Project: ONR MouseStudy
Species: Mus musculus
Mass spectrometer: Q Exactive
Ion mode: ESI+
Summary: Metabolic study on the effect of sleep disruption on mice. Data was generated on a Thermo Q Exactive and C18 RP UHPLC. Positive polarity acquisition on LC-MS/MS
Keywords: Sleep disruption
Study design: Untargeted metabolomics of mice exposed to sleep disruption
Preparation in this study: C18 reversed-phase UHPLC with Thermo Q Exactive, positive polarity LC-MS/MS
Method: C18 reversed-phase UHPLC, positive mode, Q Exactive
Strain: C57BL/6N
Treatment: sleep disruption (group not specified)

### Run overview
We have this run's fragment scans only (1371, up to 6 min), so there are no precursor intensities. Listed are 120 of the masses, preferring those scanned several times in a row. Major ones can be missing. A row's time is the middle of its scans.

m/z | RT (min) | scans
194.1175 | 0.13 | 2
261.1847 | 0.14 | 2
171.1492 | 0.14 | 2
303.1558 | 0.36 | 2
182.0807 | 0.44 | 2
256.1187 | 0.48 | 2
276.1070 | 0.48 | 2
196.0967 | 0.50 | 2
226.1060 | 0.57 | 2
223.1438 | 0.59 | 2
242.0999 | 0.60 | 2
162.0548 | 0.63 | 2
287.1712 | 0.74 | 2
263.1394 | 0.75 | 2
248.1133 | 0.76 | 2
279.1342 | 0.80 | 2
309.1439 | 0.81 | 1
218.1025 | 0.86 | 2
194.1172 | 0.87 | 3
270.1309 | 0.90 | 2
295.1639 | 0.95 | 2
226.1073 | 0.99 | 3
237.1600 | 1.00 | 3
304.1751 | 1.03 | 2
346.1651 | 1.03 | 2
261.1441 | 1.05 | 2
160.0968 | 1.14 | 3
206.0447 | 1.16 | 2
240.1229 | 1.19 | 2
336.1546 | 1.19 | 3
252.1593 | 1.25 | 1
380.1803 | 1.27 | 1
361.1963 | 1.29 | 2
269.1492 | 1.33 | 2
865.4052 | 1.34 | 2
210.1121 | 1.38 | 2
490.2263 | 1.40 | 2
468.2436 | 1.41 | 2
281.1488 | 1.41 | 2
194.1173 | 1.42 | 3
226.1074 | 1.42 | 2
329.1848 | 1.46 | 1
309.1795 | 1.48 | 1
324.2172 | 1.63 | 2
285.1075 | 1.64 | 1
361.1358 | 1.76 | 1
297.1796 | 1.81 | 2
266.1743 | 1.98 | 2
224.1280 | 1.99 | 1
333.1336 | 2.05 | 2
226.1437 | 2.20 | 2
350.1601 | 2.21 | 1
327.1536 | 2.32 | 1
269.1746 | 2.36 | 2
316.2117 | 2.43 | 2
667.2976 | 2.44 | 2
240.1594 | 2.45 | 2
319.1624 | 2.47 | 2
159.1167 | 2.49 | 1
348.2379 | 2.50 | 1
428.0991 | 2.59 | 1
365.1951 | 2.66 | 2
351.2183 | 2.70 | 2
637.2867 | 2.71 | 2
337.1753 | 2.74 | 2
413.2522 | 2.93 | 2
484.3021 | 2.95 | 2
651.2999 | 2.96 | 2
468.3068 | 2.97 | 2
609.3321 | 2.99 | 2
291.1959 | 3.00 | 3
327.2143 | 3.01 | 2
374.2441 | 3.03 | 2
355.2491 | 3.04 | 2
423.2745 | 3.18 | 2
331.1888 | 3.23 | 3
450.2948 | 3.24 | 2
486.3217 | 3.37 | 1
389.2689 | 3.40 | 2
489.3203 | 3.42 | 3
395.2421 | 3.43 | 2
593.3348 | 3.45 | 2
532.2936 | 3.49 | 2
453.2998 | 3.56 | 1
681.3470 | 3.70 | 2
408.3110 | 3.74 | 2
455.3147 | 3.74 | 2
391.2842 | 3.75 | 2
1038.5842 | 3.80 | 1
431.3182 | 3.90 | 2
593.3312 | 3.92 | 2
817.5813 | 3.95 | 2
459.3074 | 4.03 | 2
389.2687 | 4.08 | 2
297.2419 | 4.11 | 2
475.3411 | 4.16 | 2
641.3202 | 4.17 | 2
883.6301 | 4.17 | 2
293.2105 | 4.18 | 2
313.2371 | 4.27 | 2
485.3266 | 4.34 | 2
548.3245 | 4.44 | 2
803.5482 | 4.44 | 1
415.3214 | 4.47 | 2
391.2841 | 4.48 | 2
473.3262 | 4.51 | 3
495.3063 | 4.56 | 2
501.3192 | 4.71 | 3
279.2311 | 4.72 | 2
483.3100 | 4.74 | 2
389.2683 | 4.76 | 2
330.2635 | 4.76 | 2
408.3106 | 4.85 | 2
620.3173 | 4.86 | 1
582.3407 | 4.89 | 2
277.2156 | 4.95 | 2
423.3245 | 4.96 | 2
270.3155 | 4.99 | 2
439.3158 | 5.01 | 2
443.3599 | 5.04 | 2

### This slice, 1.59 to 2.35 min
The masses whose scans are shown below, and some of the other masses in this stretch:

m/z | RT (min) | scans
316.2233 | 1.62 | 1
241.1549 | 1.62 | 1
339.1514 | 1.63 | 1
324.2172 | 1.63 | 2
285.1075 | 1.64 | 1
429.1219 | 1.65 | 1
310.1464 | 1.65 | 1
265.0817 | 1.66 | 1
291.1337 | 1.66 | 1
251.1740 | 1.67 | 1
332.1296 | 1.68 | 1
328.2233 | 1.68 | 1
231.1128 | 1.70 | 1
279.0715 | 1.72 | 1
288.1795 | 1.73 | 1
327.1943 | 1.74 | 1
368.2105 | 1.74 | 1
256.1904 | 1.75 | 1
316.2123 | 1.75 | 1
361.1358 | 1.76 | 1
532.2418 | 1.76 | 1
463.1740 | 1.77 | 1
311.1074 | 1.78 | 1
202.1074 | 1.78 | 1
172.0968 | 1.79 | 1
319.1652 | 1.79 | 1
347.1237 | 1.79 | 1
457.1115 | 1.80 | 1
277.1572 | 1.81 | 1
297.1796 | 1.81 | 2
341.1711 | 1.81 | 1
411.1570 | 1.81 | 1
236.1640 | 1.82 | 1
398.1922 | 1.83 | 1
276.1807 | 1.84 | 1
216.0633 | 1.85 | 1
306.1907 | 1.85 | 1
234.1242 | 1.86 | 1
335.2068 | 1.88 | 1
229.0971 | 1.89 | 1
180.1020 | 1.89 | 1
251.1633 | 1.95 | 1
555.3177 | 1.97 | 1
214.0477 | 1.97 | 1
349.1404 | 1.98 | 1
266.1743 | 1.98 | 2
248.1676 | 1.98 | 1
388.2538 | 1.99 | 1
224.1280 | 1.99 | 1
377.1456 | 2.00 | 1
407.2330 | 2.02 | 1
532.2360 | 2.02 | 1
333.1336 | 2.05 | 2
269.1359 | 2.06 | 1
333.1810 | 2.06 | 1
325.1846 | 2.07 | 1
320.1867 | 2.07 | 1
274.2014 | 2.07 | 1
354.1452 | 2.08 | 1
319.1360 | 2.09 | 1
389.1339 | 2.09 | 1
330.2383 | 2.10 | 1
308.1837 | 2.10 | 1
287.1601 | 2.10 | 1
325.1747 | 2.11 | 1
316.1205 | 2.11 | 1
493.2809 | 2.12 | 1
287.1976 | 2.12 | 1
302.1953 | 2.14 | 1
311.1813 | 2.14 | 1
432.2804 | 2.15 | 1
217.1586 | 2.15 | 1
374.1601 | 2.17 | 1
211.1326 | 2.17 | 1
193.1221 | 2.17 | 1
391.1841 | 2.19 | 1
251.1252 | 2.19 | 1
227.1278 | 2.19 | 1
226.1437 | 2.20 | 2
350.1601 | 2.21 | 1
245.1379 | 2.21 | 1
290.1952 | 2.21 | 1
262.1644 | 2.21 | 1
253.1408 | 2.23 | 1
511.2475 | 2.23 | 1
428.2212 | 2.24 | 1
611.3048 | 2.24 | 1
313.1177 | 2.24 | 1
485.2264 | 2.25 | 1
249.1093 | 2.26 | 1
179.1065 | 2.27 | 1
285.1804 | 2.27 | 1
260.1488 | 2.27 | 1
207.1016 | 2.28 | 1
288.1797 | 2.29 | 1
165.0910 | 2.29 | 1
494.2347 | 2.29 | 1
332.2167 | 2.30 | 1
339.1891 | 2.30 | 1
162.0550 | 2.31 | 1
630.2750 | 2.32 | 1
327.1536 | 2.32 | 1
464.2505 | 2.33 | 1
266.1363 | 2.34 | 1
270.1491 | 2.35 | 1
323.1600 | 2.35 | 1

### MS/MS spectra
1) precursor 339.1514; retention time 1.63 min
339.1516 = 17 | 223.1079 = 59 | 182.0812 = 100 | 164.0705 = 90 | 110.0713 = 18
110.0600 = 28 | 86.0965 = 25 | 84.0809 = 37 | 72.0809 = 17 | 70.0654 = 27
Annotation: Small ions: 86.0965 C5H12N+, 84.0809 C5H10N+, 72.0809 C4H10N+, 70.0654 C4H8N+. Commonly read as 86.0965 (leucine or isoleucine immonium), 84.0809 (lysine or pipecolate immonium), 70.0654 (proline immonium), though other structures fit.

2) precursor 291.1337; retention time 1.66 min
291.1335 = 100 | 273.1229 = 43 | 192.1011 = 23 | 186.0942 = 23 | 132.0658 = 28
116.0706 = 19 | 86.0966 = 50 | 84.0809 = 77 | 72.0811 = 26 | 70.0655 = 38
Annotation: Likely formula C15H18N2O4 ([M+H]+, ion C15H19N2O4+).
Peak formulas, by exact mass:
70.0655 = C4H8N+
72.0811 = C4H10N+
84.0809 = C5H10N+
86.0966 = C5H12N+
116.0706 = C5H10NO2+
132.0658 = C5H10NO3+
192.1011 = C11H14NO2+ loss of C4H5NO2
273.1229 = C15H17N2O3+ loss of H2O
291.1335 = precursor

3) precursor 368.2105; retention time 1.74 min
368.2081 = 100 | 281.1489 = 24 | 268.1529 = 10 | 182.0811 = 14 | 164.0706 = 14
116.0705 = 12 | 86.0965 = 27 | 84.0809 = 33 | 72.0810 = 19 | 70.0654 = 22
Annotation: Small ions: 116.0705 C5H10NO2+, 86.0965 C5H12N+, 84.0809 C5H10N+, 72.0810 C4H10N+, 70.0654 C4H8N+. Commonly read as 86.0965 (leucine or isoleucine immonium), 84.0809 (lysine or pipecolate immonium), 70.0654 (proline immonium), though other structures fit.

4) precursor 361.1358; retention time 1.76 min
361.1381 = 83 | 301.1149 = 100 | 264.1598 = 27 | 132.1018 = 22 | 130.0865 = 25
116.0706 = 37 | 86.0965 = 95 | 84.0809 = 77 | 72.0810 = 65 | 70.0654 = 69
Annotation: Neutral losses: C2H4O2 to 301.1149. Small ions: 130.0865 C6H12NO2+, 116.0706 C5H10NO2+, 86.0965 C5H12N+, 84.0809 C5H10N+, 72.0810 C4H10N+, 70.0654 C4H8N+. Commonly read as 86.0965 (leucine or isoleucine immonium), 84.0809 (lysine or pipecolate immonium), 70.0654 (proline immonium), though other structures fit. Tentative formulas, best first: C13H21N4O8+ 0.15.

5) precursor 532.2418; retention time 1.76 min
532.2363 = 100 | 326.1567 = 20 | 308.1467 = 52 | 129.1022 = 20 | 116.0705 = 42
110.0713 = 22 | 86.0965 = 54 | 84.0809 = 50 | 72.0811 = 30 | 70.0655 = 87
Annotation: Small ions: 116.0705 C5H10NO2+, 86.0965 C5H12N+, 84.0809 C5H10N+, 72.0811 C4H10N+, 70.0655 C4H8N+. Commonly read as 84.0809 (lysine or pipecolate immonium), 70.0655 (proline immonium), though other structures fit.

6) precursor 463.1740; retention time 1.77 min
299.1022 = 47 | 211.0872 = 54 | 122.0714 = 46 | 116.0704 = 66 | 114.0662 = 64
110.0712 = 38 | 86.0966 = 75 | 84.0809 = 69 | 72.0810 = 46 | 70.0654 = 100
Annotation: Small ions: 116.0704 C5H10NO2+, 86.0966 C5H12N+, 84.0809 C5H10N+, 72.0810 C4H10N+, 70.0654 C4H8N+. Commonly read as 84.0809 (lysine or pipecolate immonium), 70.0654 (proline immonium), though other structures fit.

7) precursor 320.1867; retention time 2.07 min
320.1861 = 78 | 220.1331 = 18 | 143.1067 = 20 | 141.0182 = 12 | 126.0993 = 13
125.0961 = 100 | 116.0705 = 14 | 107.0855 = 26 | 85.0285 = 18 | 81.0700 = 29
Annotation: Ion formula probably C18H26NO4+.
Peak formulas, by exact mass:
81.0700 = C6H9+
85.0285 = C4H5O2+
107.0855 = C8H11+
116.0705 = C5H10NO2+
125.0961 = C8H13O+
141.0182 = C6H5O4+
143.1067 = C8H15O2+
220.1331 = C13H18NO2+
320.1861 = precursor

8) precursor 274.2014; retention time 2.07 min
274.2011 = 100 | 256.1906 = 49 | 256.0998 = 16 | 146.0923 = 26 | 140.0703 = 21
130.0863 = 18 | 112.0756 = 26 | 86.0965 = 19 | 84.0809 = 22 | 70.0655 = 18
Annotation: Ion formula probably C14H28NO4+.
Peak formulas, by exact mass:
70.0655 = C4H8N+
84.0809 = C5H10N+
86.0965 = C5H12N+
112.0756 = C6H10NO+
130.0863 = C6H12NO2+
140.0703 = C7H10NO2+
256.1906 = C14H26NO3+ loss of H2O
274.2011 = precursor

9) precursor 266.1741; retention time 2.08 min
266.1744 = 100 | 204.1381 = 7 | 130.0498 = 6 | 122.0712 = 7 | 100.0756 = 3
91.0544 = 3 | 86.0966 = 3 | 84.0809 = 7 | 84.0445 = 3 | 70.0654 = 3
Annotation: Ion formula probably C15H24NO3+.
Peak formulas, by exact mass:
70.0654 = C4H8N+
84.0445 = C4H6NO+
84.0809 = C5H10N+
86.0966 = C5H12N+
91.0544 = C7H7+
100.0756 = C5H10NO+
130.0498 = C5H8NO3+
204.1381 = C13H18NO+ loss of C2H6O2
266.1744 = precursor

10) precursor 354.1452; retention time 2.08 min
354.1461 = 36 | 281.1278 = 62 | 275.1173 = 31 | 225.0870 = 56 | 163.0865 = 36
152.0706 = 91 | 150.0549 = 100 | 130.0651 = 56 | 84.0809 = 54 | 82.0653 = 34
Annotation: [M+H]+ of C19H19N3O4; best candidate, uncertain: Cc1ncc(CO)c(C2NC(C(=O)O)Cc3c2[nH]c2ccccc32)c1O.
Peak formulas, by exact mass:
82.0653 = C5H8N+
84.0809 = C5H10N+
130.0651 = C9H8N+
150.0549 = C8H8NO2+
152.0706 = C8H10NO2+
163.0865 = C9H11N2O+
225.0870 = C10H13N2O4+
275.1173 = C18H15N2O+ loss of CH5NO3
281.1278 = C17H17N2O2+ loss of C2H3NO2
354.1461 = precursor
Possible structures for C19H19N3O4 [M+H]+ (probability):
0.53 Cc1ncc(CO)c(C2NC(C(=O)O)Cc3c2[nH]c2ccccc32)c1O
0.47 none of these

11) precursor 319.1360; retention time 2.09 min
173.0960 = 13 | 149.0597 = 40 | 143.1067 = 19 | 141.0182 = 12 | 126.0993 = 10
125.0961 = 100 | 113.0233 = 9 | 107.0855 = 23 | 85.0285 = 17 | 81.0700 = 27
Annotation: Small ions: 113.0233 C5H5O3+, 107.0855 C8H11+, 85.0285 C4H5O2+, 81.0700 C6H9+.

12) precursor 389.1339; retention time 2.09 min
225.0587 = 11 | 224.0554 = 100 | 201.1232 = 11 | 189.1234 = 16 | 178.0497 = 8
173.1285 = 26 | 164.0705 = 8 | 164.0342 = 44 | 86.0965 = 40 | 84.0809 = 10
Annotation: Likely formula C19H20N2O7 ([M+H]+, ion C19H21N2O7+). Likely class: Carboxylic acids and derivatives. This scan alone may not settle the call.
Peak formulas, by exact mass:
84.0809 = C5H10N+
86.0965 = C5H12N+
164.0342 = C8H6NO3+
164.0705 = C9H10NO2+
178.0497 = C9H8NO3+
224.0554 = C10H10NO5+

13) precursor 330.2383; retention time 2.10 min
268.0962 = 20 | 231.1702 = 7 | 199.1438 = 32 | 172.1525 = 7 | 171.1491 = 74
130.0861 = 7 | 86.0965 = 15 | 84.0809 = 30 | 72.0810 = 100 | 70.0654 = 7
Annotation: Likely formula C16H31N3O4 ([M+H]+, ion C16H32N3O4+).
Peak formulas, by exact mass:
70.0654 = C4H8N+
72.0810 = C4H10N+
84.0809 = C5H10N+
86.0965 = C5H12N+
130.0861 = C6H12NO2+
171.1491 = C9H19N2O+
199.1438 = C10H19N2O2+
231.1702 = C11H23N2O3+ loss of C5H9NO
Possible structures for C16H31N3O4 [M+H]+ (probability):
0.29 Val-Val-Leu, CC(C)CC(NC(=O)C(NC(=O)C(N)C(C)C)C(C)C)C(=O)O
0.18 Val-Val-Ile, CCC(C)C(NC(=O)C(NC(=O)C(N)C(C)C)C(C)C)C(=O)O
0.53 none of these

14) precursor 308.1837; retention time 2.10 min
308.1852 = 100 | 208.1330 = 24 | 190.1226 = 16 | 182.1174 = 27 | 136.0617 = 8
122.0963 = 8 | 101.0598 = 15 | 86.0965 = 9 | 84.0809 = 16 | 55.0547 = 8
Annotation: Ion formula probably C17H26NO4+. This scan alone may not settle the call.
Peak formulas, by exact mass:
55.0547 = C4H7+
84.0809 = C5H10N+
86.0965 = C5H12N+
101.0598 = C5H9O2+
122.0963 = C8H12N+
182.1174 = C10H16NO2+
190.1226 = C12H16NO+
208.1330 = C12H18NO2+
308.1852 = precursor

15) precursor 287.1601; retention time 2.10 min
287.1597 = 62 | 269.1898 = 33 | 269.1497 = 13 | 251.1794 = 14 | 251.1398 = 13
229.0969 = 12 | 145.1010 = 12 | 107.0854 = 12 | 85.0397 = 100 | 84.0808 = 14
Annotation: Ion formula probably C13H23N2O5+.
Peak formulas, by exact mass:
84.0808 = C5H10N+
85.0397 = C3H5N2O+
107.0854 = C8H11+
145.1010 = C11H13+
251.1398 = C13H19N2O3+ loss of 2 H2O
269.1497 = C13H21N2O4+ loss of H2O
287.1597 = precursor

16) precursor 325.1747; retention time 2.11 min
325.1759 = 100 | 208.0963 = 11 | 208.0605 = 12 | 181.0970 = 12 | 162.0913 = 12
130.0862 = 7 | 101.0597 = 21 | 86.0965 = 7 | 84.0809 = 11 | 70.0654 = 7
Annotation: Ion formula probably C16H25N2O5+. The call may need more than this one scan.
Peak formulas, by exact mass:
70.0654 = C4H8N+
84.0809 = C5H10N+
86.0965 = C5H12N+
101.0597 = C5H9O2+
130.0862 = C6H12NO2+
162.0913 = C10H12NO+
181.0970 = C9H13N2O2+
208.0605 = C10H10NO4+
208.0963 = C11H14NO3+
325.1759 = precursor

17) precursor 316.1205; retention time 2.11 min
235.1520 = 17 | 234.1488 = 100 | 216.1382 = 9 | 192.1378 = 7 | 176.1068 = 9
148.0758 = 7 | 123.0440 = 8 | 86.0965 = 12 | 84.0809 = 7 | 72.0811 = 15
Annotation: Ion formula probably C14H22NO5S+.
Peak formulas, by exact mass:
72.0811 = C4H10N+
84.0809 = C5H10N+
86.0965 = C5H12N+
123.0440 = C7H7O2+
148.0758 = C9H10NO+
176.1068 = C11H14NO+
192.1378 = C12H18NO+
216.1382 = C14H18NO+
234.1488 = C14H20NO2+ loss of H2O3S

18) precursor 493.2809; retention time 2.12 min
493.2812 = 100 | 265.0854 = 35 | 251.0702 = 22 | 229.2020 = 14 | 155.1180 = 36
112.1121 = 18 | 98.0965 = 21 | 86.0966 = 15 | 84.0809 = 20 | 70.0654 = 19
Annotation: Tentatively O=C1C2c3cc(ccc3OC2c2ccc(O)cc2)C2CC(O)=NCCCN1CCCCNCCCN2 or a related isomer (C28H36N4O4, [M+H]+).
Peak formulas, by exact mass:
70.0654 = C4H8N+
84.0809 = C5H10N+
86.0966 = C5H12N+
98.0965 = C6H12N+
112.1121 = C7H14N+
155.1180 = C8H15N2O+
229.2020 = C11H25N4O+
251.0702 = C16H11O3+
265.0854 = C17H13O3+
493.2812 = precursor
Possible structures for C28H36N4O4 [M+H]+ (probability):
0.35 O=C1C2c3cc(ccc3OC2c2ccc(O)cc2)C2CC(O)=NCCCN1CCCCNCCCN2
0.12 O=C1CC2NCCCNCCCCN(CCCN1)C(=O)C=Cc1ccc(O)c(c1)Oc1ccc2cc1
0.11 O=C1CC2NCCCNCCCCN(CCCN1)C(=O)C1c3c(cccc32)OC1c1ccc(O)cc1
0.06 O=C1CC2NCCCCNCCCN(CCCN1)C(=O)C1c3cc2ccc3OC1c1ccc(O)cc1
0.36 none of these

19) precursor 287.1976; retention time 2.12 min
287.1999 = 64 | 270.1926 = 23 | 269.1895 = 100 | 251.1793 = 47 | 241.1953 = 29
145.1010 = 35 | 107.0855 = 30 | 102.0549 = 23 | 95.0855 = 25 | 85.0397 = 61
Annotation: Small ions: 107.0855 C8H11+, 102.0549 C4H8NO2+, 95.0855 C7H11+, 85.0397 C3H5N2O+.

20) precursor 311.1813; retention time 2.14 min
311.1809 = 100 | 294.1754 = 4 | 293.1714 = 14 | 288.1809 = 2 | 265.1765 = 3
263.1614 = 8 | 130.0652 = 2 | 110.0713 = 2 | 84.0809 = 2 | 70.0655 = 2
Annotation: Neutral losses: H2O to 293.1714, CH2O2 to 265.1765. Small ions: 84.0809 C5H10N+, 70.0655 C4H8N+. Commonly read as 84.0809 (lysine or pipecolate immonium), 70.0655 (proline immonium), though other structures fit. Tentative formulas, best first: C12H27N2O7+ 0.46.

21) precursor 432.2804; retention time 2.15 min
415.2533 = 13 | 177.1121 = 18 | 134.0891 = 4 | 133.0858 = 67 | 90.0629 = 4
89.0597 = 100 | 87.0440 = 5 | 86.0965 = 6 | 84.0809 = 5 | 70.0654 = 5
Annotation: [M+NH4]+ of C18H38O10, probably Nonaethylene glycol, OCCOCCOCCOCCOCCOCCOCCOCCOCCO. Likely class: Organooxygen compounds.
Peak formulas, by exact mass:
87.0440 = C4H7O2+
89.0597 = C4H9O2+ (*CCOCCO)
177.1121 = C8H17O4+ (*CCOCCOCCOCCO)
415.2533 = C18H39O10+ loss of NH3
Possible structures for C18H38O10 [M+NH4]+ (probability):
0.86 Nonaethylene glycol, OCCOCCOCCOCCOCCOCCOCCOCCOCCO
0.14 none of these

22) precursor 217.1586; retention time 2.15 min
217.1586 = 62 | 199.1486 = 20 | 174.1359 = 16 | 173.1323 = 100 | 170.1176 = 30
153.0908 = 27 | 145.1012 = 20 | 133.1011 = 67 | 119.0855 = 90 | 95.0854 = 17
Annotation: Neutral losses: H2O to 199.1486. Small ions: 173.1323 C13H17+, 145.1012 C11H13+, 119.0855 C9H11+, 95.0854 C7H11+.

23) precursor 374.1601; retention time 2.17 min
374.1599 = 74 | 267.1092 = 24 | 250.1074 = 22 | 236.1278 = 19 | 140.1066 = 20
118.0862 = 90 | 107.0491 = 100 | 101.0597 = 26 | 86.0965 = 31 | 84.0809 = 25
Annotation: Ion formula probably C20H24NO6+.
Peak formulas, by exact mass:
84.0809 = C5H10N+
86.0965 = C5H12N+
101.0597 = C5H9O2+
107.0491 = C7H7O+
118.0862 = C5H12NO2+
140.1066 = C8H14NO+
236.1278 = C13H18NO3+
250.1074 = C13H16NO4+
267.1092 = C13H17NO5+•
374.1599 = precursor
Possible structures for C20H23NO6 [M+H]+ (probability):
0.12 O=C(O)CCCCNC(Cc1ccc(O)cc1)C(=O)c1ccc(O)cc1O (in silico)
0.88 none of these

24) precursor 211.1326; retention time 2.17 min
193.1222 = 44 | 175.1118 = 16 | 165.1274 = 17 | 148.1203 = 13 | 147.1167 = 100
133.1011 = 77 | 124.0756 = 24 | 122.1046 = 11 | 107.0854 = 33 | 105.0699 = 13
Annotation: Tentatively the lipid FA 12:3;O (C12H18O3, [M+H]+).
Peak formulas, by exact mass:
105.0699 = C8H9+
107.0854 = C8H11+
147.1167 = C11H15+ loss of CH2O2 + H2O
165.1274 = C11H17O+ loss of CH2O2
175.1118 = C12H15O+ loss of 2 H2O
193.1222 = C12H17O2+ loss of H2O

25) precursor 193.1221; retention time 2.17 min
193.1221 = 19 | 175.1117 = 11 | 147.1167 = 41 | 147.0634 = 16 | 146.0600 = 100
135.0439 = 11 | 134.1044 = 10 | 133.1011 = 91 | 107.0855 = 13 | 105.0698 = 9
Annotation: Appears at about the same time as scan 24, and the two masses fit one molecule, C12H18O3, as [M+H]+ there and [M+H-H2O]+ here. So this ion is probably C12H17O2+.
Peak formulas, by exact mass:
105.0698 = C8H9+ loss of C4H8O2
107.0855 = C8H11+ loss of C4H6O2
135.0439 = C8H7O2+ loss of C4H10
147.1167 = C11H15+ loss of CH2O2
175.1117 = C12H15O+ loss of H2O
193.1221 = precursor

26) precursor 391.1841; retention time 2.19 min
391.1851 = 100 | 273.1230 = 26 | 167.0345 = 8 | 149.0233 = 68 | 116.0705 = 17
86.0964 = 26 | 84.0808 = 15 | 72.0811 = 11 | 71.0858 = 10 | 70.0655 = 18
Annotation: Small ions: 116.0705 C5H10NO2+, 86.0964 C5H12N+, 84.0808 C5H10N+, 72.0811 C4H10N+, 71.0858 C5H11+, 70.0655 C4H8N+. Commonly read as 86.0964 (leucine or isoleucine immonium), 84.0808 (lysine or pipecolate immonium), 70.0655 (proline immonium), though other structures fit.

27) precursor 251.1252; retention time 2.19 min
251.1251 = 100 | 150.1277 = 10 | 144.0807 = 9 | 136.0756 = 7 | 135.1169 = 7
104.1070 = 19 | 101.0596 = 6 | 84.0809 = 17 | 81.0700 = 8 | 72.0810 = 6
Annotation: Small ions: 144.0807 C10H10N+, 135.1169 C10H15+, 104.1070 C5H14NO+, 84.0809 C5H10N+, 81.0700 C6H9+, 72.0810 C4H10N+. Commonly read as 104.1070 (choline), 84.0809 (lysine or pipecolate immonium), though other structures fit.

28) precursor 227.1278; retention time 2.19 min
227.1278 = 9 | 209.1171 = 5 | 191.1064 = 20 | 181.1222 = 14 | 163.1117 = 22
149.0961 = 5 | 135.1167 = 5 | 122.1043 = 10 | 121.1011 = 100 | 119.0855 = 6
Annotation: Likely formula C12H18O4 ([M+H]+, ion C12H19O4+).
Peak formulas, by exact mass:
119.0855 = C9H11+
135.1167 = C10H15+ loss of C2H4O4
149.0961 = C10H13O+ loss of C2H6O3
163.1117 = C11H15O+ loss of CH2O2 + H2O
181.1222 = C11H17O2+ loss of CH2O2
191.1064 = C12H15O2+ loss of 2 H2O
209.1171 = C12H17O3+ loss of H2O
227.1278 = precursor
Possible structures for C12H18O4 [M+H]+ (probability):
0.14 12-hydroxyjasmonic acid, O=C(O)CC1CCC(=O)C1CC=CCCO
0.14 5-[4-(5-oxooxolan-2-yl)butyl]oxolan-2-one, O=C1CCC(CCCCC2CCC(=O)O2)O1
0.72 none of these

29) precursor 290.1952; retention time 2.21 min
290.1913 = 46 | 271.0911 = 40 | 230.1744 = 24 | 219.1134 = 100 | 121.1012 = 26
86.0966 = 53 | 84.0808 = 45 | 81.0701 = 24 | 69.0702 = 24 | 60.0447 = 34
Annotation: Ion formula probably C14H28NO5+. Another ion of the same compound would help confirm this.
Peak formulas, by exact mass:
60.0447 = C2H6NO+
69.0702 = C5H9+
81.0701 = C6H9+
84.0808 = C5H10N+
86.0966 = C5H12N+
230.1744 = C12H24NO3+ loss of C2H4O2

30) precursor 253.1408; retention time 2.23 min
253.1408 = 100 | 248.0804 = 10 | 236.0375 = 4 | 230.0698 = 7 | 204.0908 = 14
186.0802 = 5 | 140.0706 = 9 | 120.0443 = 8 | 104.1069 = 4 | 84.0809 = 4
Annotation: Small ions: 104.1069 C5H14NO+, 84.0809 C5H10N+. Commonly read as 104.1069 (choline), 84.0809 (lysine or pipecolate immonium), though other structures fit.

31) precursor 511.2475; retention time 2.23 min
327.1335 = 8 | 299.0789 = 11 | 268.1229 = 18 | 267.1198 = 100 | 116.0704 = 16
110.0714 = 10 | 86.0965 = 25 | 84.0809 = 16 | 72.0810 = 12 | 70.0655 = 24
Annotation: Small ions: 116.0704 C5H10NO2+, 86.0965 C5H12N+, 84.0809 C5H10N+, 72.0810 C4H10N+, 70.0655 C4H8N+. Commonly read as 86.0965 (leucine or isoleucine immonium), 84.0809 (lysine or pipecolate immonium), 70.0655 (proline immonium), though other structures fit.

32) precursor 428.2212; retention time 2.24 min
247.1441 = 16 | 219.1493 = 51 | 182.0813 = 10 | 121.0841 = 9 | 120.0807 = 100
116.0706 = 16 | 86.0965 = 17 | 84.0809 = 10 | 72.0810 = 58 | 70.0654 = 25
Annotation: Tentatively Val-Phe-Tyr, CC(C)C(N)C(=O)NC(Cc1ccccc1)C(=O)NC(Cc1ccc(O)cc1)C(=O)O or a related isomer (C23H29N3O5, [M+H]+). Likely class: Polypeptides.
Peak formulas, by exact mass:
70.0654 = C4H8N+
72.0810 = C4H10N+
84.0809 = C5H10N+
86.0965 = C5H12N+
116.0706 = C5H10NO2+
120.0807 = C8H10N+
182.0813 = C9H12NO3+
219.1493 = C13H19N2O+
247.1441 = C14H19N2O2+

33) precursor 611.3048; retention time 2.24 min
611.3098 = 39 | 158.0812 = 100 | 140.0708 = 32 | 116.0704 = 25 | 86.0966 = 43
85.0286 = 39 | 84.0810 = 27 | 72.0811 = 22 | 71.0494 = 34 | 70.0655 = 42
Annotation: Small ions: 140.0708 C7H10NO2+, 116.0704 C5H10NO2+, 86.0966 C5H12N+, 85.0286 C4H5O2+, 84.0810 C5H10N+, 72.0811 C4H10N+, 71.0494 C4H7O+, 70.0655 C4H8N+. Commonly read as 84.0810 (lysine or pipecolate immonium), 70.0655 (proline immonium), though other structures fit.

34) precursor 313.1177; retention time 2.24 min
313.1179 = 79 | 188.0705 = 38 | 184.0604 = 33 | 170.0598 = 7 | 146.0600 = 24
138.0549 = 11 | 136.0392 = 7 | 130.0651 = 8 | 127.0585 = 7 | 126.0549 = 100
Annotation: [M+H]+ of C17H16N2O4; best candidate, uncertain: Calipyridone C, Cc1cc(O)cc(=O)n1C(Cc1c[nH]c2ccccc12)C(=O)O.
Peak formulas, by exact mass:
126.0549 = C6H8NO2+
130.0651 = C9H8N+
136.0392 = C7H6NO2+
138.0549 = C7H8NO2+
146.0600 = C9H8NO+
170.0598 = C11H8NO+
184.0604 = C8H10NO4+
188.0705 = C11H10NO2+
313.1179 = precursor
Possible structures for C17H16N2O4 [M+H]+ (probability):
0.51 Calipyridone C, Cc1cc(O)cc(=O)n1C(Cc1c[nH]c2ccccc12)C(=O)O
0.03 2-(2,6-dihydroxyanilino)-3-(1H-indol-3-yl)propanoic acid, O=C(O)C(Cc1c[nH]c2ccccc12)Nc1c(O)cccc1O
0.46 none of these

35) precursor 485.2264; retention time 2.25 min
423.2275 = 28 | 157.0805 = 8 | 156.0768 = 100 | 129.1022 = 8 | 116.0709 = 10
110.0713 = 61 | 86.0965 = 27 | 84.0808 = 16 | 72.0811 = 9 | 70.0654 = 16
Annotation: Small ions: 116.0709 C5H10NO2+, 86.0965 C5H12N+, 84.0808 C5H10N+, 72.0811 C4H10N+, 70.0654 C4H8N+. Commonly read as 86.0965 (leucine or isoleucine immonium), 84.0808 (lysine or pipecolate immonium), 70.0654 (proline immonium), though other structures fit.

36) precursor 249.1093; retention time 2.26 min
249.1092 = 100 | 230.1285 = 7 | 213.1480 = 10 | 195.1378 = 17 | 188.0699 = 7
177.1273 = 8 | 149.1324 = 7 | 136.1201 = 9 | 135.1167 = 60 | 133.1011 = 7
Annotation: Appears at about the same time as scan 28, and together they fit one molecule, C12H18O4, as [M+H]+ there and [M+Na]+ here. So this ion is probably C12H18NaO4+.
Peak formulas, by exact mass:
135.1167 = C10H15+
249.1092 = precursor

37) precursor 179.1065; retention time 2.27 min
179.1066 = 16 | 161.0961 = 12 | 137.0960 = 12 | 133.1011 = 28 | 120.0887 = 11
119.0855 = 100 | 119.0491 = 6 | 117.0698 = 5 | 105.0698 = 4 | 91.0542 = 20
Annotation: Likely formula C11H14O2 ([M+H]+, ion C11H15O2+).
Peak formulas, by exact mass:
91.0542 = C7H7+ loss of C4H8O2
105.0698 = C8H9+ loss of C3H6O2
117.0698 = C9H9+ loss of C2H6O2
119.0491 = C8H7O+ loss of C3H8O
119.0855 = C9H11+ loss of C2H4O2
137.0960 = C9H13O+ loss of C2H2O
161.0961 = C11H13O+ loss of H2O
179.1066 = precursor

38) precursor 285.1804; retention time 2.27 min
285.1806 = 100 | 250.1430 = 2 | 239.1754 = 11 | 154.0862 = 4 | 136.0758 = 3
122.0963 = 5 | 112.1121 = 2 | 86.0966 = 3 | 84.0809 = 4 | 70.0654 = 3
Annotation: Likely formula C14H24N2O4 ([M+H]+, ion C14H25N2O4+).
Peak formulas, by exact mass:
70.0654 = C4H8N+
84.0809 = C5H10N+
86.0966 = C5H12N+
112.1121 = C7H14N+
122.0963 = C8H12N+
136.0758 = C8H10NO+
154.0862 = C8H12NO2+
239.1754 = C13H23N2O2+ loss of CH2O2
250.1430 = C14H20NO3+ loss of H2O + NH3
285.1806 = precursor
Possible structures for C14H24N2O4 [M+H]+ (probability):
0.08 CC(C)C(N=CCCC=NC(C(=O)O)C(C)C)C(=O)O (in silico)
0.07 CC(C)CC(N=CC=NC(CC(C)C)C(=O)O)C(=O)O
0.03 CC(C)C(NC(=O)C1(N)C2CCOC2C1(C)C)C(=O)O
0.82 none of these

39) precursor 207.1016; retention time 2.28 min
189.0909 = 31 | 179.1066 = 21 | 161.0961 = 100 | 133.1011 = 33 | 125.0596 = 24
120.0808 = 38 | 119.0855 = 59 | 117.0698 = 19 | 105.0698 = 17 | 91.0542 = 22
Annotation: Neutral losses: H2O to 189.0909, CO to 179.1066, CH2O2 to 161.0961. Small ions: 119.0855 C9H11+, 117.0698 C9H9+, 105.0698 C8H9+, 91.0542 C7H7+. Commonly read as 91.0542 (benzyl or tropylium), though other structures fit.

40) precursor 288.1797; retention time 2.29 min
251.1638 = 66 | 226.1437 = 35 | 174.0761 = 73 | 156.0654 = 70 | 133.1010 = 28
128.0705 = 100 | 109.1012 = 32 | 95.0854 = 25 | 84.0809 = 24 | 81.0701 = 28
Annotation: Ion formula probably C14H26NO5+.
Peak formulas, by exact mass:
81.0701 = C6H9+
84.0809 = C5H10N+
95.0854 = C7H11+
109.1012 = C8H13+
128.0705 = C6H10NO2+
156.0654 = C7H10NO3+
174.0761 = C7H12NO4+
226.1437 = C12H20NO3+ loss of C2H6O2

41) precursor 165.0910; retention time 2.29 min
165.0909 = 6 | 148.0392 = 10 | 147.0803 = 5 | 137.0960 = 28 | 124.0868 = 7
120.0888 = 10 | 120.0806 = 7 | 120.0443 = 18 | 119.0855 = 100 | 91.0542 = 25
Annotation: Likely formula C10H12O2 ([M+H]+, ion C10H13O2+).
Peak formulas, by exact mass:
91.0542 = C7H7+ loss of C3H6O2
119.0855 = C9H11+ loss of CH2O2
137.0960 = C9H13O+ loss of CO
147.0803 = C10H11O+ loss of H2O
165.0909 = precursor

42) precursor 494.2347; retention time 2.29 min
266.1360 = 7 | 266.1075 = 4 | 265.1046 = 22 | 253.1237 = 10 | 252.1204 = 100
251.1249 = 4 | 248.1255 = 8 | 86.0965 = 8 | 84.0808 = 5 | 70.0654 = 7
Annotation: Small ions: 86.0965 C5H12N+, 70.0654 C4H8N+.

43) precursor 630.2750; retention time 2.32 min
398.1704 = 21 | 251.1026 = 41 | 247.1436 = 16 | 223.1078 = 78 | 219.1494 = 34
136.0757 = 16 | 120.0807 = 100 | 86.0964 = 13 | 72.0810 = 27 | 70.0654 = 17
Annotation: Small ions: 120.0807 C8H10N+, 86.0964 C5H12N+, 72.0810 C4H10N+, 70.0654 C4H8N+. Commonly read as 120.0807 (phenylalanine immonium), 70.0654 (proline immonium), though other structures fit.

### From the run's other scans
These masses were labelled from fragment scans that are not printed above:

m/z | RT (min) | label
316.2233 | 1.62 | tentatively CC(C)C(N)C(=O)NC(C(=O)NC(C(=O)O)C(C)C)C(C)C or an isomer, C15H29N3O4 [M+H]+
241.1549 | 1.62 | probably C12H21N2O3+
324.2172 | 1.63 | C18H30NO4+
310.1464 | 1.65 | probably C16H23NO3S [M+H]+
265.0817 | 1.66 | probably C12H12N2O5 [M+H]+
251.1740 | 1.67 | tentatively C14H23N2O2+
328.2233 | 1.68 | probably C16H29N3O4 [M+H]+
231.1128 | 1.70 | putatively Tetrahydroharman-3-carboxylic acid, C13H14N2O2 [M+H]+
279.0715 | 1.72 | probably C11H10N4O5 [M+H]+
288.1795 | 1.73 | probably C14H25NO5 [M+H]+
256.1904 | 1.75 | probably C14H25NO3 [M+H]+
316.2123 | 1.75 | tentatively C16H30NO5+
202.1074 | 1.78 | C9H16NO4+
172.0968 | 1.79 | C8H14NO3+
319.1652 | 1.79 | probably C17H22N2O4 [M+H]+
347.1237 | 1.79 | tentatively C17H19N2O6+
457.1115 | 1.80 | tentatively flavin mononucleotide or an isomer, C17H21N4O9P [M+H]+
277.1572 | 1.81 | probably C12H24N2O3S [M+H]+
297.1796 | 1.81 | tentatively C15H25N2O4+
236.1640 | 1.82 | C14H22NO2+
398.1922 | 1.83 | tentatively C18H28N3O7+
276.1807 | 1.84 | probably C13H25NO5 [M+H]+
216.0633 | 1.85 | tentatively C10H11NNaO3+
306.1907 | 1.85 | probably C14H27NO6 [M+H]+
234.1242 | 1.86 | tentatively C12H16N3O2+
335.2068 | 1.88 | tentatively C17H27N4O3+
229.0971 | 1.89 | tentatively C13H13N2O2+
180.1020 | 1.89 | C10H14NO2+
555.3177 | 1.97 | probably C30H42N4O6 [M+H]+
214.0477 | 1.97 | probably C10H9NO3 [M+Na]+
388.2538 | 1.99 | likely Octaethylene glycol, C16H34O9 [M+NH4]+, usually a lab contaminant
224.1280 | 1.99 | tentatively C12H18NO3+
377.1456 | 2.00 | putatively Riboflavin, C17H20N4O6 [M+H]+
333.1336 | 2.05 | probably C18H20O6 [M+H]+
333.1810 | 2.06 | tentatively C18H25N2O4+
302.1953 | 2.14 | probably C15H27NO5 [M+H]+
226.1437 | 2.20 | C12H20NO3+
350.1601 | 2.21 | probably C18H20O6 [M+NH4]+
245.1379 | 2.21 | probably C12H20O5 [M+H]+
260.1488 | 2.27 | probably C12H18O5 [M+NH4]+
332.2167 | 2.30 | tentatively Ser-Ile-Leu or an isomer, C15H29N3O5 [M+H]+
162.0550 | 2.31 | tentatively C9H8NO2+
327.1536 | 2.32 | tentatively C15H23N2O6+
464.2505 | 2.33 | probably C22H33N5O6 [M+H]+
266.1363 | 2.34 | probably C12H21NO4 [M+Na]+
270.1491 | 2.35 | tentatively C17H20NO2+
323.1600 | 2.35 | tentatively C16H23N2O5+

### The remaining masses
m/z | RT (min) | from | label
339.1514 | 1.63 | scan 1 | unassigned
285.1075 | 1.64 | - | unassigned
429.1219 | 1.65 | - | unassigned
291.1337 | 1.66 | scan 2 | probably C15H18N2O4 [M+H]+
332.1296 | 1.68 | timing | probably [M+Na]+ of the molecule that gives 310.1464 (C16H23NO3S)
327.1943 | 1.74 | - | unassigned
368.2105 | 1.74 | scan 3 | unassigned
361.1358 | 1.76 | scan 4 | unassigned
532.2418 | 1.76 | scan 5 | unassigned
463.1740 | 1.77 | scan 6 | unassigned
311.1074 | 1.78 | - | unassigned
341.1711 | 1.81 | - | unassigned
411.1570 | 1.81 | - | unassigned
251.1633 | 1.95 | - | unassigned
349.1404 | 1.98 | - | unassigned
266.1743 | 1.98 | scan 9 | tentatively C15H24NO3+
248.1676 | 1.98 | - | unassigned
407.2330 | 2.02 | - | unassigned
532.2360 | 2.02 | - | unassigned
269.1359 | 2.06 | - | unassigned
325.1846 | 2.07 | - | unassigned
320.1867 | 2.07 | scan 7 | tentatively C18H26NO4+
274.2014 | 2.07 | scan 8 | tentatively C14H28NO4+
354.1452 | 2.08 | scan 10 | tentatively Cc1ncc(CO)c(C2NC(C(=O)O)Cc3c2[nH]c2ccccc32)c1O, C19H19N3O4 [M+H]+
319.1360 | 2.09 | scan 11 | unassigned
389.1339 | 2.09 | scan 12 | probably C19H20N2O7 [M+H]+
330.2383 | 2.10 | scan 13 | probably C16H31N3O4 [M+H]+
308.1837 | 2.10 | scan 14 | tentatively C17H26NO4+
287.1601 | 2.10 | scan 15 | tentatively C13H23N2O5+
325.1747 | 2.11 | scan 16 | tentatively C16H25N2O5+
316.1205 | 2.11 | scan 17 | tentatively C14H22NO5S+
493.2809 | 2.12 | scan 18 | tentatively O=C1C2c3cc(ccc3OC2c2ccc(O)cc2)C2CC(O)=NCCCN1CCCCNCCCN2 or an isomer, C28H36N4O4 [M+H]+
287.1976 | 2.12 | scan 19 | unassigned
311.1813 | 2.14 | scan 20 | unassigned
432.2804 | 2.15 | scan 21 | likely Nonaethylene glycol, C18H38O10 [M+NH4]+, usually a lab contaminant
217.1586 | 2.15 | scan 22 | unassigned
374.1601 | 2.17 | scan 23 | tentatively C20H24NO6+
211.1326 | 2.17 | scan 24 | tentatively FA 12:3;O, C12H18O3 [M+H]+
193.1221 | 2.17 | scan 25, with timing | probably [M+H-H2O]+ of the molecule that gives 211.1326 (tentatively FA 12:3;O)
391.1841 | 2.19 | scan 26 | unassigned
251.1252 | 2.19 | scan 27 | unassigned
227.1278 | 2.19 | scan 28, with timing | probably [M+H]+ of the molecule that gives 249.1093 (C12H18O4)
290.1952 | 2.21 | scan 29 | tentatively C14H28NO5+
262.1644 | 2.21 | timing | probably [M+NH4]+ of the molecule that gives 245.1379 (C12H20O5)
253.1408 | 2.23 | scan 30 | unassigned
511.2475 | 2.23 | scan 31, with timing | probably [2M+Na]+ of the molecule that gives 245.1379 (C12H20O5)
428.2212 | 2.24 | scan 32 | tentatively Val-Phe-Tyr or an isomer, C23H29N3O5 [M+H]+
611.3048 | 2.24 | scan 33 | unassigned
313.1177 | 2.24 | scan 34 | tentatively Calipyridone C, C17H16N2O4 [M+H]+
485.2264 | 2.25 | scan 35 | unassigned
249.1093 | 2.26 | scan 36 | probably C12H18O4 [M+Na]+
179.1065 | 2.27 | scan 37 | probably C11H14O2 [M+H]+
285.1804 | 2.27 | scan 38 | probably C14H24N2O4 [M+H]+
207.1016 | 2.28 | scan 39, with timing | probably [M+H-2H2O]+ of the molecule that gives 260.1488 (C12H18O5)
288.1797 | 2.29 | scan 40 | tentatively C14H26NO5+
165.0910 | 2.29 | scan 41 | probably C10H12O2 [M+H]+
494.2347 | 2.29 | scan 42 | unassigned
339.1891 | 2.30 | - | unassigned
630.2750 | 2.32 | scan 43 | unassigned

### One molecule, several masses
- At 1.65 min, 2 masses probably come from one molecule, C16H23NO3S: 310.1464 [M+H]+ and 332.1296 [M+Na]+.
- At 2.17 min, 2 masses probably come from one molecule, tentatively FA 12:3;O (C12H18O3): 211.1326 [M+H]+ and 193.1221 [M+H-H2O]+.
- At 2.21 min, 3 masses probably come from one molecule, C12H20O5: 245.1379 [M+H]+, 262.1644 [M+NH4]+ and 511.2475 [2M+Na]+.
- At 2.26 min, 2 masses probably come from one molecule, C12H18O4: 249.1093 [M+Na]+ and 227.1278 [M+H]+.
- At 2.27 min, 2 masses probably come from one molecule, C12H18O5: 260.1488 [M+NH4]+ and 207.1016 [M+H-2H2O]+.